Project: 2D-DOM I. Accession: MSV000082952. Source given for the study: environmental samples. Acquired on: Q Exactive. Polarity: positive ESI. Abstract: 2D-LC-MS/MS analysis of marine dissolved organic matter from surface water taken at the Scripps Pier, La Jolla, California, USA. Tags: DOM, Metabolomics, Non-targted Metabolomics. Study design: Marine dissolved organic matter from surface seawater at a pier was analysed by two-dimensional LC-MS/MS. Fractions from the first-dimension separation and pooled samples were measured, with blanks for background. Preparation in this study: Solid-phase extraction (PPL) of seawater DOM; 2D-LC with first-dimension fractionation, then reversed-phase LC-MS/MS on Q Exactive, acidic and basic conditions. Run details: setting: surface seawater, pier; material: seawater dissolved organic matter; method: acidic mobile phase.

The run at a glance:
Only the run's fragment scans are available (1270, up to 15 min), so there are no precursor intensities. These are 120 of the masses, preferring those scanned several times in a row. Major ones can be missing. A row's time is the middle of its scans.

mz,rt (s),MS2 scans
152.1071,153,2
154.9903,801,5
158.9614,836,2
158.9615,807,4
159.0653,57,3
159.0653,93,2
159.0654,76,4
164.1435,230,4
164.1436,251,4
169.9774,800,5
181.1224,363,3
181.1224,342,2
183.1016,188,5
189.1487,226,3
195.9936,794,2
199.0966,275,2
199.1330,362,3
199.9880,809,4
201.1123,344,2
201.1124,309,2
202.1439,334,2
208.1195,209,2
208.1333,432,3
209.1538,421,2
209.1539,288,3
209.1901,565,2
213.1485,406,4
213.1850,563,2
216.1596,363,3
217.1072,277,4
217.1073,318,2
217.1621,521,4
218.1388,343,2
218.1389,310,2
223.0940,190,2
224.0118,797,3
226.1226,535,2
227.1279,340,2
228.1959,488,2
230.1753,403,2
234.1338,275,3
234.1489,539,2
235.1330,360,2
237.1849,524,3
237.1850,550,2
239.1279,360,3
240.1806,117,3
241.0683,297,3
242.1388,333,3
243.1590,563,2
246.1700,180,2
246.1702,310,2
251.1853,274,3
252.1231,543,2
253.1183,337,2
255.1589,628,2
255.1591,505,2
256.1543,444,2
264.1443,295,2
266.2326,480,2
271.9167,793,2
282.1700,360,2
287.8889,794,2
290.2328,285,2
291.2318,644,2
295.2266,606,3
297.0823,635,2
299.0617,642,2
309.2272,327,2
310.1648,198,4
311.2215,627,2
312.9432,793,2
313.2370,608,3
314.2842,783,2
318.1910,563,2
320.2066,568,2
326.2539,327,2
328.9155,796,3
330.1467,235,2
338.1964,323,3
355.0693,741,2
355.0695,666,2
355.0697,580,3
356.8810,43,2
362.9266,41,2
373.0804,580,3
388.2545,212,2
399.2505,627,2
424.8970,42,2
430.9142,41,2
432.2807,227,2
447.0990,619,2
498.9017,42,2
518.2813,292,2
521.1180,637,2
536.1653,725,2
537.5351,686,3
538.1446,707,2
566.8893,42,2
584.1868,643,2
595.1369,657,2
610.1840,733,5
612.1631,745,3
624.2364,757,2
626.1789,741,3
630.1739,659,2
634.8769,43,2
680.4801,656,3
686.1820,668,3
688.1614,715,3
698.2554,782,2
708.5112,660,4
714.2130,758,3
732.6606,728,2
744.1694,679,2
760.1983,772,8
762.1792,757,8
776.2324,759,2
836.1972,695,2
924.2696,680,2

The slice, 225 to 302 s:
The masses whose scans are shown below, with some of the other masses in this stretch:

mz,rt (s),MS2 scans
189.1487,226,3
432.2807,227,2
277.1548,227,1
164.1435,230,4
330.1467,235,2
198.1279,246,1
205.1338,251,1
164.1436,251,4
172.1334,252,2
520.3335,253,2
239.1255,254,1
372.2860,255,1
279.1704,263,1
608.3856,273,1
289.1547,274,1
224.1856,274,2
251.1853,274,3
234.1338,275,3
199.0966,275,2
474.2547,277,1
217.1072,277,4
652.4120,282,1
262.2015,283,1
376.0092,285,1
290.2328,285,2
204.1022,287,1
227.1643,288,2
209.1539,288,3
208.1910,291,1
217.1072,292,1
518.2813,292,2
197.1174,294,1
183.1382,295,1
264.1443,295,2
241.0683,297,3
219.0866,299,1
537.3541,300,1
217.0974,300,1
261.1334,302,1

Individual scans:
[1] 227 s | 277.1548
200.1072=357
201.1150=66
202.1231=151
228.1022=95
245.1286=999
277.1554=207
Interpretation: Ion formula probably C15H21N2O3+.

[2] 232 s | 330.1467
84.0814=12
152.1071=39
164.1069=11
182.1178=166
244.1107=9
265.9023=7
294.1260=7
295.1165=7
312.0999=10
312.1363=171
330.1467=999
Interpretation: Losses from the precursor: H2O to 312.1363. By mass alone: 152.1071 C9H14NO+, 84.0814 C5H10N+. Ranked ion formulas (unconfirmed): C15H25NO5P+ 0.12.

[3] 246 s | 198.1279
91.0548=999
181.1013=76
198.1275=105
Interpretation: The ion is C14H16N+.

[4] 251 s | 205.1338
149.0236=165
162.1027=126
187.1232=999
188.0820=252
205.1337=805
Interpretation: Losses from the precursor: H2O to 187.1232. C12H17N2O+; most likely C12H16N2O as [M+H]+. No structure assigned.
Possible structures for C12H16N2O [M+H]+ (probability):
  2-(5,6-dimethyl-1H-benzimidazol-2-yl)propan-2-ol, Cc1cc2nc(C(C)(C)O)[nH]c2cc1C (24%)
  other (76%)

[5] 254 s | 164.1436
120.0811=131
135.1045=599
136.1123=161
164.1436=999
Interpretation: C11H18N+; most likely C11H17N as [M+H]+. No structure assigned.
Possible structures for C11H17N [M+H]+ (probability):
  N,N-diethyl-3-methylaniline, CCN(CC)c1cccc(C)c1 (48%)
  N,N-diethyl-4-methylaniline, CCN(CC)c1ccc(C)cc1 (4%)
  other (48%)

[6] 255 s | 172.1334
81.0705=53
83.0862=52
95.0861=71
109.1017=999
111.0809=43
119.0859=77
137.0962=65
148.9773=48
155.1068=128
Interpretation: C9H18NO2+; most likely C9H14O2 as [M+NH4]+. No structure assigned.

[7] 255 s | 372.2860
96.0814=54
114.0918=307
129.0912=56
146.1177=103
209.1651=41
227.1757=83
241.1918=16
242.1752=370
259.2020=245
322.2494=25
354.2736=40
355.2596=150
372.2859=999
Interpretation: C19H38N3O4+; most likely C19H37N3O4 as [M+H]+. No structure assigned.
Possible structures for C19H37N3O4 [M+H]+ (probability):
  COC(=O)CCCCCNC(=O)CCCCCNC(=O)CCCCCN (in silico) (21%)
  other (79%)

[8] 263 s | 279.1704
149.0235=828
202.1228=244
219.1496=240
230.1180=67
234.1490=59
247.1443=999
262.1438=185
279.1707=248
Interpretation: Ion formula probably C15H23N2O3+.

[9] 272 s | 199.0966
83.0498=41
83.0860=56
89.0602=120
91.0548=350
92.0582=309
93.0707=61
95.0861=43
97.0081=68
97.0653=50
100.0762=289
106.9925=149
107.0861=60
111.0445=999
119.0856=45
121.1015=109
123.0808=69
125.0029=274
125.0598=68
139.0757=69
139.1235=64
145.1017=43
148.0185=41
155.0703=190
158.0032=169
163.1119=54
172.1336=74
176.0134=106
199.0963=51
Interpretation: The ion is C10H15O4+.

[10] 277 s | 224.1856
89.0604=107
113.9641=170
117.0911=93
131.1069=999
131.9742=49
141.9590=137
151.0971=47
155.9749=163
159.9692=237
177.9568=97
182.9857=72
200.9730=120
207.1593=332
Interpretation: C10H26NO4+; most likely C10H22O4 as [M+NH4]+. No structure assigned.
Possible structures for C10H22O4 [M+NH4]+ (probability):
  COCC(C)OCC(C)OCC(C)O (14%)
  3-[3-(3-methoxypropoxy)propoxy]propan-1-ol, COCCCOCCCOCCCO (5%)
  other (81%)

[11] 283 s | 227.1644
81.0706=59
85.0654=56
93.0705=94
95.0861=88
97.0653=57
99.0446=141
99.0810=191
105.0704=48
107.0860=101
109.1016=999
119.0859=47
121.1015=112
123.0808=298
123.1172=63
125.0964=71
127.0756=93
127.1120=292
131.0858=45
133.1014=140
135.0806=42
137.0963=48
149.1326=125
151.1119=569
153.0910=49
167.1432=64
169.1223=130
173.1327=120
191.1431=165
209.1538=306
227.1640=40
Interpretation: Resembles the [M+H]+ spectrum of 7-methylidene-10-oxo-4-propan-2-ylundec-5-enoic acid (C=C(C=CC(CCC(=O)O)C(C)C)CCC(C)=O, m/z 253.1798); the precursor differs by -C2H2. Ion C13H23O3+, neutral C13H22O3. The formula is firmer than the structure.

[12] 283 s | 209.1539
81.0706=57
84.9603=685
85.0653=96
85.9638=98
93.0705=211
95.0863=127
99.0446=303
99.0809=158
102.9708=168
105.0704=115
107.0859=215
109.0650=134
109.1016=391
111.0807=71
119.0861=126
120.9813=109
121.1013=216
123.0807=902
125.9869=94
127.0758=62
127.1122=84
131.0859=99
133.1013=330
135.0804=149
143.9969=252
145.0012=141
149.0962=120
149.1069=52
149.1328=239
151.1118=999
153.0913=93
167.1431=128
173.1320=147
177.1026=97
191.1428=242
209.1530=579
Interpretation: Elutes with scan 11, and the two masses fit one molecule, C13H22O3, as [M+H]+ there and [M+H-H2O]+ here. That would make the ion C13H21O2+.
Possible structures for C13H20O2 [M+H]+ (probability):
  CC(=O)C=CC12OC1(C)CCCC2(C)C (5%)
  CC(=O)C=CC1C(C)=CC(O)CC1(C)C (5%)
  other (90%)

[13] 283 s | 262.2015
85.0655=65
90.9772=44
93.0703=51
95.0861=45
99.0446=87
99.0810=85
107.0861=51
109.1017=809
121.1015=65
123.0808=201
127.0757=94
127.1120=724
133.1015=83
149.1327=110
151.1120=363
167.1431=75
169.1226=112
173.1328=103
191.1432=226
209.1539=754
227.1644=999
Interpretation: C13H28NO4+; most likely C13H24O4 as [M+NH4]+. No structure assigned.
Possible structures for C13H24O4 [M+NH4]+ (probability):
  CC(=O)CCC(O)C1(C)CCC(C(C)(C)O)O1 (11%)
  other (89%)

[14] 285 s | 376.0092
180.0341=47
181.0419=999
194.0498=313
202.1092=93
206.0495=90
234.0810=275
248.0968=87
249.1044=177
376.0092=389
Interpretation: Ranked ion formulas (unconfirmed): C18H16BrClNO+ 0.27; C17H16BrNO2P+ 0.12.

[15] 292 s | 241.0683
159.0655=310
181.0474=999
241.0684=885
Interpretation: triacetin, CC(=O)OCC(COC(C)=O)OC(C)=O; C9H14O6, [M+Na]+. No standard was run. Class: Glycerolipids.
Possible structures for C9H14O6 [M+Na]+ (probability):
  triacetin, CC(=O)OCC(COC(C)=O)OC(C)=O (91%)
  other (9%)

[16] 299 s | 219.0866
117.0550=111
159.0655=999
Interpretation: Appears at about the same time as scan 15, and together they fit one molecule, C9H14O6, as [M+Na]+ there and [M+H]+ here. The ion is then C9H15O6+.
Possible structures for C9H14O6 [M+H]+ (probability):
  triacetin, CC(=O)OCC(COC(C)=O)OC(C)=O (21%)
  other (79%)

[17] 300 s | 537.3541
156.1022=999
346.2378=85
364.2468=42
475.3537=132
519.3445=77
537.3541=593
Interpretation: Ion formula probably C29H49N2O7+.

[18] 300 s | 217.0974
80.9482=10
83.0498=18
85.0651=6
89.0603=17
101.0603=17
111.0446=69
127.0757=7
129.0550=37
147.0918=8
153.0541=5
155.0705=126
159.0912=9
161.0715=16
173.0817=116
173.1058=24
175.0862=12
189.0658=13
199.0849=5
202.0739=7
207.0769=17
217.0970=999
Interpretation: Losses from the precursor: C2H4 to 189.0658. By mass alone: 147.0918 C9H11N2+, 127.0757 C7H11O2+, 111.0446 C6H7O2+, 83.0498 C5H7O+.

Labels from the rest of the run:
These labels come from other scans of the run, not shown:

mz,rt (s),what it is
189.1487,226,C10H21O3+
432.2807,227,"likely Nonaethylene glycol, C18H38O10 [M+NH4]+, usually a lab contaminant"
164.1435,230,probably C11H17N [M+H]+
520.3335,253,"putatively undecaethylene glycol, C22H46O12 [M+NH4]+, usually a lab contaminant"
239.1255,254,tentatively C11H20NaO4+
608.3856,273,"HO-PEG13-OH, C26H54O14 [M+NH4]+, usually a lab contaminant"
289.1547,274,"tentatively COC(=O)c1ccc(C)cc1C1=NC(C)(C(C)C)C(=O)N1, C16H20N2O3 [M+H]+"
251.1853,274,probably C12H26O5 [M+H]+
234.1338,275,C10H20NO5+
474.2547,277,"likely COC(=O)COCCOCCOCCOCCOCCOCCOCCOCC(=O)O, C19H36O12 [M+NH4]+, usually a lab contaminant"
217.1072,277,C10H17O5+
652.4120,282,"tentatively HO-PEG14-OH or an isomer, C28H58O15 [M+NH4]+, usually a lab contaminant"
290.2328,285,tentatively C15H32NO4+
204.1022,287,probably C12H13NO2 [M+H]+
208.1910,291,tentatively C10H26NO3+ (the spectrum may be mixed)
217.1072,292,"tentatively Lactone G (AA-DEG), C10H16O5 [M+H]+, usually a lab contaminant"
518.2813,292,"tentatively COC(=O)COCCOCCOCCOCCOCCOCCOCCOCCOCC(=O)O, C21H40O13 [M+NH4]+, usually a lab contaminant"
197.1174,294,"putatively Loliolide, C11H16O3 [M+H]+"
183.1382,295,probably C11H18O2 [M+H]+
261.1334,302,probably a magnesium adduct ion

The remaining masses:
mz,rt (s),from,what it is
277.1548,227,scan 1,tentatively C15H21N2O3+
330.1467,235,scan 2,not assigned
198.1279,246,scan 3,C14H16N+
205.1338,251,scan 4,probably C12H16N2O [M+H]+
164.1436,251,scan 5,probably C11H17N [M+H]+
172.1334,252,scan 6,probably C9H14O2 [M+NH4]+
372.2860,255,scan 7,probably C19H37N3O4 [M+H]+
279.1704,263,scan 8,tentatively C15H23N2O3+
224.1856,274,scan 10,probably C10H22O4 [M+NH4]+
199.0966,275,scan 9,C10H15O4+
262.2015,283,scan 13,probably C13H24O4 [M+NH4]+
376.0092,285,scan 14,not assigned
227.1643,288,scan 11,probably C13H22O3 [M+H]+
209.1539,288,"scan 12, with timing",probably [M+H-H2O]+ of the molecule that gives 227.1643 (C13H22O3)
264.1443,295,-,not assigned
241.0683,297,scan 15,"triacetin, C9H14O6 [M+Na]+"
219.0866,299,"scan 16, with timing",probably [M+H]+ of the molecule that gives 241.0683 (triacetin)
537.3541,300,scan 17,tentatively C29H49N2O7+
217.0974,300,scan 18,not assigned

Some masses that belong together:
- At 288 s, 2 masses probably come from one molecule, C13H22O3: 227.1643 [M+H]+ and 209.1539 [M+H-H2O]+.
- At 297 s, 2 masses probably come from one molecule, triacetin (C9H14O6): 241.0683 [M+Na]+ and 219.0866 [M+H]+.